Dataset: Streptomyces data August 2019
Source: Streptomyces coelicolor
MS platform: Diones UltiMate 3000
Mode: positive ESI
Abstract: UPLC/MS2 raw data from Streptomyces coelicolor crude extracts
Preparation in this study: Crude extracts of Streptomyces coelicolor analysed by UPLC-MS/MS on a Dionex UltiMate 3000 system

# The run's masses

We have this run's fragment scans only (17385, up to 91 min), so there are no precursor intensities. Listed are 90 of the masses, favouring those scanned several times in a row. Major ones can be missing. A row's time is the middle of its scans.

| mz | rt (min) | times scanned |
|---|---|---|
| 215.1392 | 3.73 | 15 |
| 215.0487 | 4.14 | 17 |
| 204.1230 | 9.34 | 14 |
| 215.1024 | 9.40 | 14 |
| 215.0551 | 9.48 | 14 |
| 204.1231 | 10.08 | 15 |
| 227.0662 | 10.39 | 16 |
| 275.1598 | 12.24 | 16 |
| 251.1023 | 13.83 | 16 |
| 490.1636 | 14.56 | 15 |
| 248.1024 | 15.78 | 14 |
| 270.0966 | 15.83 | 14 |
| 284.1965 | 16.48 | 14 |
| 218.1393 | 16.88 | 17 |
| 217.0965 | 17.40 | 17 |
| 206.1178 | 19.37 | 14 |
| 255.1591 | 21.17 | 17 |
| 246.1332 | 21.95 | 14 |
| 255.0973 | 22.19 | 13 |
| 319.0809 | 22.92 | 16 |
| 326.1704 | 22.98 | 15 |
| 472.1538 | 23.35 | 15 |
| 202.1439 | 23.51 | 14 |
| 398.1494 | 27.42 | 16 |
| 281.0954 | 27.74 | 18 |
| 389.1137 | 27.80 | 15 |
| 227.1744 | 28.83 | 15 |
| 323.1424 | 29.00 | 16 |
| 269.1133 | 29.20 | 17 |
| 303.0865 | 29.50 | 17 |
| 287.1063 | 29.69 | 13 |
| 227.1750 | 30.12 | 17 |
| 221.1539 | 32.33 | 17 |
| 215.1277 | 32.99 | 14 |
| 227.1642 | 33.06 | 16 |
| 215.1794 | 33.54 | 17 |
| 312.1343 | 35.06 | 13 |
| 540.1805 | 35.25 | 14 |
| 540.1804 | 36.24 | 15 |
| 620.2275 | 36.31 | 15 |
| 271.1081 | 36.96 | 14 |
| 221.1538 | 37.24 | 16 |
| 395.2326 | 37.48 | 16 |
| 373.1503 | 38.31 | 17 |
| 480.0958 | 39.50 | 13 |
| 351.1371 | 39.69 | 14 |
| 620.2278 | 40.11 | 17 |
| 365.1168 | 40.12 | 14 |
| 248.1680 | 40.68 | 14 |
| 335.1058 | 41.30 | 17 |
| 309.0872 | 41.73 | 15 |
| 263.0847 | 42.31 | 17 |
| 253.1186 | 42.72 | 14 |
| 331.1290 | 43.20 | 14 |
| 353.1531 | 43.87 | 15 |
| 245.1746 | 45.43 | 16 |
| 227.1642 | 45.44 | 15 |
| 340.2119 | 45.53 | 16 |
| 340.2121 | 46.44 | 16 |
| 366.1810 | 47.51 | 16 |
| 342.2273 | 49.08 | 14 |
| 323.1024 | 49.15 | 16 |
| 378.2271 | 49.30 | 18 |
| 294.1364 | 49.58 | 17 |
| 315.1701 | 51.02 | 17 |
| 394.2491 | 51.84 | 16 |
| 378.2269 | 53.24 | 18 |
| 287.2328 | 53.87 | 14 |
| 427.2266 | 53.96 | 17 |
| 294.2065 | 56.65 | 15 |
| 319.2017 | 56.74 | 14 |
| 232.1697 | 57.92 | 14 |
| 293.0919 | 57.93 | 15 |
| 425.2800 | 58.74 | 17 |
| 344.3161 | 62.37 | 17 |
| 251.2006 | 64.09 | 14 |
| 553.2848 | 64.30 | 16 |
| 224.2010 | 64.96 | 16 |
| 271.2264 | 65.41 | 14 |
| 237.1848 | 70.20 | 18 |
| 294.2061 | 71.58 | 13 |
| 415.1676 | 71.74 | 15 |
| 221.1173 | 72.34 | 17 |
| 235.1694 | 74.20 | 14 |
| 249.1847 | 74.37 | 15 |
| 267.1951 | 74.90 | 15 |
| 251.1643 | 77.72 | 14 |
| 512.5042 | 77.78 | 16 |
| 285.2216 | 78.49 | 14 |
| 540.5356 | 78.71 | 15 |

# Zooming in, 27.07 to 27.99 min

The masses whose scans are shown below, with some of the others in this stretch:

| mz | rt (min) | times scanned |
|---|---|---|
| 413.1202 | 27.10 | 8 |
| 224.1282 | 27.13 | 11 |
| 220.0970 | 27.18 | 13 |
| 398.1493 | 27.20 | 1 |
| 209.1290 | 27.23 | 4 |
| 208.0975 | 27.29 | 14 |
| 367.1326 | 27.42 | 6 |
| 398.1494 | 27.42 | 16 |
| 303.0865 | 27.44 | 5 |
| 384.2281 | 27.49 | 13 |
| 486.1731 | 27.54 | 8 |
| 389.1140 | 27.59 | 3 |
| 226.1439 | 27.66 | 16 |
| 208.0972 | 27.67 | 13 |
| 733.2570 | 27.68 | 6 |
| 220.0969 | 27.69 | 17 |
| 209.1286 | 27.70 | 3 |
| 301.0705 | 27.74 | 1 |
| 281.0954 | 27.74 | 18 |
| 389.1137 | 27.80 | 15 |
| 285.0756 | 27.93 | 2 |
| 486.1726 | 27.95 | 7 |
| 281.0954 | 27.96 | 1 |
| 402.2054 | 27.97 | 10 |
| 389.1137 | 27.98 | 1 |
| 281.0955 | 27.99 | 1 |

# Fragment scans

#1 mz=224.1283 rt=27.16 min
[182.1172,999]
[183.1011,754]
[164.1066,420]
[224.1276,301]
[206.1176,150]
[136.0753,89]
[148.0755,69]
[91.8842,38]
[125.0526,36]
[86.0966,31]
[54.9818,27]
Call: Composition C12H18NO3+; not identified further.
Annotated peaks: m/z 136.0753 C8H10NO+ (C4H8O2 lost); m/z 148.0755 C9H10NO+ (C3H8O2 lost); m/z 164.1066 C10H14NO+ (C2H4O2 lost); m/z 182.1172 C10H16NO2+ (C2H2O lost); m/z 183.1011 C10H15O3+ (C2H3N lost); m/z 206.1176 C12H16NO2+ (H2O lost); m/z 224.1276 C12H18NO3+ precursor

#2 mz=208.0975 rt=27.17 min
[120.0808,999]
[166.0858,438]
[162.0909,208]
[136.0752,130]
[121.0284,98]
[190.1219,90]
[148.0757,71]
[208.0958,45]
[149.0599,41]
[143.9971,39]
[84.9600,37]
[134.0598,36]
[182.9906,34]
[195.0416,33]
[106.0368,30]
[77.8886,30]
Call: Neutral formula C11H13NO3 ([M+H]+); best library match N-acetylphenylalanine, SMILES CC(=O)NC(Cc1ccccc1)C(=O)O.
Annotated peaks: m/z 120.0808 C8H10N+ phenylalanine immonium; m/z 149.0599 C9H9O2+ (C2H5NO lost); m/z 162.0909 C10H12NO+ (CH2O2 lost); m/z 166.0858 C9H12NO2+ (C2H2O lost); m/z 208.0958 C11H14NO3+ precursor

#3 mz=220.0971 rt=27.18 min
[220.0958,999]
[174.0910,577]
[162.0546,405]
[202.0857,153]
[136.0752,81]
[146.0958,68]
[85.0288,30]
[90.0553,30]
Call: Composition C12H14NO3+; not identified further.
Annotated peaks: m/z 85.0288 C4H5O2+; m/z 90.0553 C3H8NO2+; m/z 136.0752 C8H10NO+ (C4H4O2 lost); m/z 146.0958 C10H12N+ (C2H2O3 lost); m/z 162.0546 C9H8NO2+ (C3H6O lost); m/z 174.0910 C11H12NO+ (CH2O2 lost); m/z 202.0857 C12H12NO2+ (H2O lost); m/z 220.0958 C12H14NO3+ precursor

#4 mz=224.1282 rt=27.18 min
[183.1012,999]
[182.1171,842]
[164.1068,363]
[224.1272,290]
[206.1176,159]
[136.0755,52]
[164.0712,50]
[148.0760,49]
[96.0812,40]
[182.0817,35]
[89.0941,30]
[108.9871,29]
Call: Composition C12H18NO3+; not identified further.
Annotated peaks: m/z 96.0812 C6H10N+; m/z 136.0755 C8H10NO+ (C4H8O2 lost); m/z 148.0760 C9H10NO+ (C3H8O2 lost); m/z 164.0712 C9H10NO2+ (C3H8O lost); m/z 164.1068 C10H14NO+ (C2H4O2 lost); m/z 182.1171 C10H16NO2+ (C2H2O lost); m/z 183.1012 C10H15O3+ (C2H3N lost); m/z 206.1176 C12H16NO2+ (H2O lost); m/z 224.1272 C12H18NO3+ precursor

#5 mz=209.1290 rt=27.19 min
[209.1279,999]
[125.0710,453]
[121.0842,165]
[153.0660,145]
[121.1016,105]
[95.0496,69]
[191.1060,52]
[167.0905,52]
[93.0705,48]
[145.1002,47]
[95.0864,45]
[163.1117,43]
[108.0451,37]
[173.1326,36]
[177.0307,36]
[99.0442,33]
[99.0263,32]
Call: Tentative composition C11H17N2O2+.
Annotated peaks: m/z 93.0705 C7H9+; m/z 95.0496 C6H7O+; m/z 95.0864 C7H11+; m/z 99.0442 C5H7O2+; m/z 108.0451 C6H6NO+; m/z 121.1016 C9H13+ (C2H4N2O2 lost); m/z 125.0710 C6H9N2O+ (C5H8O lost); m/z 153.0660 C7H9N2O2+ (C4H8 lost); m/z 209.1279 C11H17N2O2+ precursor

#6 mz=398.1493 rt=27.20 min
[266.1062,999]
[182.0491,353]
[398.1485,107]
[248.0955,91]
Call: [M+H]+ of C16H23N5O5S, probably 2-Methylthioribosyl-trans-zeatin, CSc1nc(NCC=C(C)CO)c2ncn(C3OC(CO)C(O)C3O)c2n1.
Annotated peaks: m/z 266.1062 C11H16N5OS+; m/z 398.1485 C16H24N5O5S+ precursor
Ranked candidates for C16H23N5O5S [M+H]+: 0.71 2-Methylthioribosyl-trans-zeatin, CSc1nc(NCC=C(C)CO)c2ncn(C3OC(CO)C(O)C3O)c2n1; 0.29 none of these

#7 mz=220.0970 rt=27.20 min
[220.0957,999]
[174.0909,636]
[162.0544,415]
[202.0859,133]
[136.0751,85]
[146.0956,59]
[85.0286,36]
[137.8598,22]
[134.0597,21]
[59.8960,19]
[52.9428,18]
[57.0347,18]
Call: Composition C12H14NO3+; not identified further.
Annotated peaks: m/z 85.0286 C4H5O2+; m/z 136.0751 C8H10NO+ (C4H4O2 lost); m/z 146.0956 C10H12N+ (C2H2O3 lost); m/z 162.0544 C9H8NO2+ (C3H6O lost); m/z 174.0909 C11H12NO+ (CH2O2 lost); m/z 202.0859 C12H12NO2+ (H2O lost); m/z 220.0957 C12H14NO3+ precursor

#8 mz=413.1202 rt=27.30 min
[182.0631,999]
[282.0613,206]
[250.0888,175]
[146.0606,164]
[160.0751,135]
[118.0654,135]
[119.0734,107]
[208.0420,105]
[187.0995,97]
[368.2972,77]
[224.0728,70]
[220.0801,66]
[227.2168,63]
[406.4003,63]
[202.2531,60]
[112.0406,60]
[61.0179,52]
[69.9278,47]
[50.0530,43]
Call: Tentative composition C18H25N2O5S2+.
Annotated peaks: m/z 118.0654 C8H8N+; m/z 146.0606 C9H8NO+; m/z 160.0751 C10H10NO+; m/z 182.0631 C9H12NOS+; m/z 208.0420 C10H10NO2S+; m/z 224.0728 C11H14NO2S+; m/z 250.0888 C13H16NO2S+; m/z 282.0613 C13H16NO2S2+

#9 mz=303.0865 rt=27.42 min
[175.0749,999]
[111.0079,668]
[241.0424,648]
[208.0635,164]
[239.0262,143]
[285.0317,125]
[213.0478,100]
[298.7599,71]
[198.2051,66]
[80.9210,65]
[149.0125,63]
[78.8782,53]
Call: Ion C16H15O6+, likely [M+H]+ of C16H14O6; structure open.
Annotated peaks: m/z 111.0079 C5H3O3+; m/z 175.0749 C11H11O2+
Ranked candidates for C16H14O6 [M+H]+: 0.25 CC1(O)CC(=O)c2c(O)cccc2C1c1cc(O)cc(=O)o1; 0.10 CC1(O)CC(=O)c2c(Cc3cc(O)cc(=O)o3)cccc2O1; 0.10 Mutactin, Cc1cc(O)c2c(c1-c1cc(=O)cc(O)o1)CC(O)CC2=O; 0.08 Cc1c(-c2cc(O)cc(=O)o2)c(O)cc2c1C(O)(O)CC=C2; 0.47 none of these

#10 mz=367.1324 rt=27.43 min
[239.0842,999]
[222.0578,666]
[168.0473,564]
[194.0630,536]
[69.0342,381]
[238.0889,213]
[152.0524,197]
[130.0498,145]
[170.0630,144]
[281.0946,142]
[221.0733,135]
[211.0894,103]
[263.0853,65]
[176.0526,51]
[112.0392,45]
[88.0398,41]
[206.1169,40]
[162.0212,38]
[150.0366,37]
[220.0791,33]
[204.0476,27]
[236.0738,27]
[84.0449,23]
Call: Ion C17H23N2O5S+, likely [M+H]+ of C17H22N2O5S; structure open.
Annotated peaks: m/z 69.0342 C4H5O+; m/z 88.0398 C3H6NO2+; m/z 112.0392 C5H6NO2+; m/z 130.0498 C5H8NO3+; m/z 152.0524 C8H10NS+; m/z 168.0473 C8H10NOS+; m/z 170.0630 C8H12NOS+; m/z 176.0526 C10H10NS+; m/z 194.0630 C10H12NOS+; m/z 211.0894 C10H15N2OS+; m/z 221.0733 C11H13N2OS+; m/z 222.0578 C11H12NO2S+; m/z 238.0889 C12H16NO2S+; m/z 239.0842 C11H15N2O2S+; m/z 263.0853 C13H15N2O2S+; m/z 281.0946 C13H17N2O3S+ (C4H6O2 lost)

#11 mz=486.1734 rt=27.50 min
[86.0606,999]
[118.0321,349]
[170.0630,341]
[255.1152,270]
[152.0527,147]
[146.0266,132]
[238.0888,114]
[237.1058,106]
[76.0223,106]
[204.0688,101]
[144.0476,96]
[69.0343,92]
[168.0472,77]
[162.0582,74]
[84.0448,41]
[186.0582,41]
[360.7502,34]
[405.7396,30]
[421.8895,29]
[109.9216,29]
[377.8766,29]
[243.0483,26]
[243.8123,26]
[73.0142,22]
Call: Tentative composition C21H32N3O6S2+.
Annotated peaks: m/z 69.0343 C4H5O+; m/z 76.0223 C2H6NS+; m/z 84.0448 C4H6NO+; m/z 86.0606 C4H8NO+; m/z 118.0321 C4H8NOS+; m/z 144.0476 C6H10NOS+; m/z 146.0266 C5H8NO2S+; m/z 152.0527 C8H10NS+; m/z 162.0582 C6H12NO2S+; m/z 168.0472 C8H10NOS+; m/z 170.0630 C8H12NOS+; m/z 186.0582 C8H12NO2S+; m/z 204.0688 C8H14NO3S+; m/z 238.0888 C12H16NO2S+

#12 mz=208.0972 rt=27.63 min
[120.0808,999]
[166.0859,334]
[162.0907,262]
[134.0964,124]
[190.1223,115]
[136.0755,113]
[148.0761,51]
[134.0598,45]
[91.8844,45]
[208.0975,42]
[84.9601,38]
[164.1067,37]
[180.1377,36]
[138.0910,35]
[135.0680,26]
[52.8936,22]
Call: [M+H]+ of C11H13NO3; probably N-acetylphenylalanine, CC(=O)NC(Cc1ccccc1)C(=O)O or a near isomer.
Annotated peaks: m/z 120.0808 C8H10N+ (C3H4O3 lost); m/z 134.0598 C8H8NO+ (C3H6O2 lost); m/z 134.0964 C9H12N+ (C2H2O3 lost); m/z 136.0755 C8H10NO+ (C3H4O2 lost); m/z 148.0761 C9H10NO+ (C2H4O2 lost); m/z 162.0907 C10H12NO+ (CH2O2 lost); m/z 166.0859 C9H12NO2+ (C2H2O lost); m/z 208.0975 C11H14NO3+ precursor
Ranked candidates for C11H13NO3 [M+H]+: 0.45 N-acetylphenylalanine, CC(=O)NC(Cc1ccccc1)C(=O)O; 0.55 none of these

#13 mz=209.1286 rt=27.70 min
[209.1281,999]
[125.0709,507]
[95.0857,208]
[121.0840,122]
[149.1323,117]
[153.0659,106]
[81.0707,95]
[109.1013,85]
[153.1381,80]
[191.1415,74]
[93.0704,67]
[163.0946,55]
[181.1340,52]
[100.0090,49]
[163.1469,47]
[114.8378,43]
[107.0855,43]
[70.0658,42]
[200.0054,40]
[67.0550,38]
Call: Composition C11H17N2O2+; not identified further. A better scan would help confirm this.
Annotated peaks: m/z 67.0550 C5H7+; m/z 70.0658 C4H8N+; m/z 81.0707 C6H9+; m/z 93.0704 C7H9+; m/z 95.0857 C7H11+; m/z 107.0855 C8H11+; m/z 109.1013 C8H13+; m/z 125.0709 C6H9N2O+ (C5H8O lost); m/z 153.0659 C7H9N2O2+ (C4H8 lost); m/z 153.1381 C9H17N2+ (C2O2 lost); m/z 181.1340 C10H17N2O+ (CO lost); m/z 209.1281 C11H17N2O2+ precursor

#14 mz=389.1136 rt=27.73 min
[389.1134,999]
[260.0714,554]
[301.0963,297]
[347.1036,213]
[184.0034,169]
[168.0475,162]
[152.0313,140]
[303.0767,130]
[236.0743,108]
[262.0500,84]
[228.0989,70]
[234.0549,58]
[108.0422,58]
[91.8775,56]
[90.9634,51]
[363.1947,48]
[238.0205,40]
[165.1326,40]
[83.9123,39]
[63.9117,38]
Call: Tentative composition C17H22N2NaO5S+.
Annotated peaks: m/z 108.0422 C4H7NNaO+; m/z 152.0313 C5H7NNaO3+; m/z 168.0475 C8H10NOS+; m/z 228.0989 C12H15NNaO2+; m/z 236.0743 C12H14NO2S+; m/z 260.0714 C12H15NNaO2S+; m/z 262.0500 C11H13NNaO3S+; m/z 347.1036 C15H20N2NaO4S+ (C2H2O lost); m/z 389.1134 C17H22N2NaO5S+ precursor

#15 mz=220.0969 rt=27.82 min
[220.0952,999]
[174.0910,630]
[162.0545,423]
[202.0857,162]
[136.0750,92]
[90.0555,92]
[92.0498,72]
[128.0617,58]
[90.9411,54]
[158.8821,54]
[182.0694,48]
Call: Composition C12H14NO3+; not identified further.
Annotated peaks: m/z 90.0555 C3H8NO2+; m/z 92.0498 C6H6N+; m/z 136.0750 C8H10NO+ (C4H4O2 lost); m/z 162.0545 C9H8NO2+ (C3H6O lost); m/z 174.0910 C11H12NO+ (CH2O2 lost); m/z 202.0857 C12H12NO2+ (H2O lost); m/z 220.0952 C12H14NO3+ precursor

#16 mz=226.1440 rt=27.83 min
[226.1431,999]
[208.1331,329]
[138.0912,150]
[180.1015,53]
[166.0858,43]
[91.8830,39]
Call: Ion C12H20NO3+, likely [M+H]+ of C12H19NO3; structure open.
Annotated peaks: m/z 138.0912 C8H12NO+ (C4H8O2 lost); m/z 166.0858 C9H12NO2+ (C3H8O lost); m/z 180.1015 C10H14NO2+ (C2H6O lost); m/z 208.1331 C12H18NO2+ (H2O lost); m/z 226.1431 C12H20NO3+ precursor
Ranked candidates for C12H19NO3 [M+H]+: 0.09 Metiprenaline, COc1cc(C(O)CNC(C)C)ccc1O; 0.05 CCC(O)C1(C)OC(=O)C=C1N1CCCC1; 0.86 none of these

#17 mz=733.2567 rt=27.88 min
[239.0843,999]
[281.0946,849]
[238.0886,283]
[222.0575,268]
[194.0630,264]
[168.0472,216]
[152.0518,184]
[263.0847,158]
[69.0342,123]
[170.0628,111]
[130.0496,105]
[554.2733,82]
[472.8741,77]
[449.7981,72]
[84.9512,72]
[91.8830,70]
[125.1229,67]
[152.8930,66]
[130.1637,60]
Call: Ion C34H45N4O10S2+, likely [2M+H]+ of C17H22N2O5S; structure open. This ion alone may not settle the call.
Annotated peaks: m/z 69.0342 C4H5O+; m/z 130.0496 C5H8NO3+; m/z 152.0518 C8H10NS+; m/z 168.0472 C8H10NOS+; m/z 170.0628 C8H12NOS+; m/z 194.0630 C10H12NOS+; m/z 222.0575 C11H12NO2S+; m/z 238.0886 C12H16NO2S+

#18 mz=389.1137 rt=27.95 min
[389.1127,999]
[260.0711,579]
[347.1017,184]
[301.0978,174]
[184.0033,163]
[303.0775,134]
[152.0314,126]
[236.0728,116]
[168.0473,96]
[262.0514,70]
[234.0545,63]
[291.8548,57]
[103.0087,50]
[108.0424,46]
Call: Tentative composition C17H22N2NaO5S+.
Annotated peaks: m/z 108.0424 C4H7NNaO+; m/z 152.0314 C5H7NNaO3+; m/z 168.0473 C8H10NOS+; m/z 260.0711 C12H15NNaO2S+; m/z 347.1017 C15H20N2NaO4S+ (C2H2O lost); m/z 389.1127 C17H22N2NaO5S+ precursor

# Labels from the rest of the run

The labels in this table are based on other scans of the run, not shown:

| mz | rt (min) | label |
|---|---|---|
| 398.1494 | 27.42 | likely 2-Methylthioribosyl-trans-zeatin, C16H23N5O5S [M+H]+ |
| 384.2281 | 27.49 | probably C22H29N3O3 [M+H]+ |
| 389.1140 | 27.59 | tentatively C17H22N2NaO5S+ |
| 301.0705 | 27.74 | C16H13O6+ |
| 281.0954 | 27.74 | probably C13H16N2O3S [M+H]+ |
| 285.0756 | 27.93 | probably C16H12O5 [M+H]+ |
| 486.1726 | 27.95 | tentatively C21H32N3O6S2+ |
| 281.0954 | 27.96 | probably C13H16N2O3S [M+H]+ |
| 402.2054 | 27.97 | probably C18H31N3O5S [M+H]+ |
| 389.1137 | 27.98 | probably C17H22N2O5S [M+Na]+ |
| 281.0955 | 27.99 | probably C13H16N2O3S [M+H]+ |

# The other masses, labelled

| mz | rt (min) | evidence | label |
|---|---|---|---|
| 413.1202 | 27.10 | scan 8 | tentatively C18H25N2O5S2+ |
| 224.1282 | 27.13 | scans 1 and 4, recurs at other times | C12H18NO3+ (perhaps background, or a peak's tail) |
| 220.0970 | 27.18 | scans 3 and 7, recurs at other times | C12H14NO3+ (perhaps background, or a peak's tail) |
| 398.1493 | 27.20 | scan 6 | likely 2-Methylthioribosyl-trans-zeatin, C16H23N5O5S [M+H]+ |
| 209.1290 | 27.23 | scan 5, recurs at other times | tentatively C11H17N2O2+ (perhaps background, or a peak's tail) |
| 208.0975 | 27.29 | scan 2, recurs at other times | putatively N-acetylphenylalanine, C11H13NO3 [M+H]+ (perhaps background, or a peak's tail) |
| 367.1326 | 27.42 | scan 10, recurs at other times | probably C17H22N2O5S [M+H]+ (perhaps background, or a peak's tail) |
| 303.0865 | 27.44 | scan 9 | probably C16H14O6 [M+H]+ |
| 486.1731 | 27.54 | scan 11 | tentatively C21H32N3O6S2+ |
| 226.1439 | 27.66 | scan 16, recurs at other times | probably C12H19NO3 [M+H]+ (perhaps background, or a peak's tail) |
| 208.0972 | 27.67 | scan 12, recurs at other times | likely N-acetylphenylalanine or an isomer, C11H13NO3 [M+H]+ (perhaps background, or a peak's tail) |
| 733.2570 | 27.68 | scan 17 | probably C17H22N2O5S [2M+H]+ |
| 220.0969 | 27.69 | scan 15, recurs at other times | C12H14NO3+ (perhaps background, or a peak's tail) |
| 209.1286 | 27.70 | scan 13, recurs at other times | probably C11H17N2O2+ (perhaps background, or a peak's tail) |
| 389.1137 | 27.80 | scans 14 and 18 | tentatively C17H22N2NaO5S+ |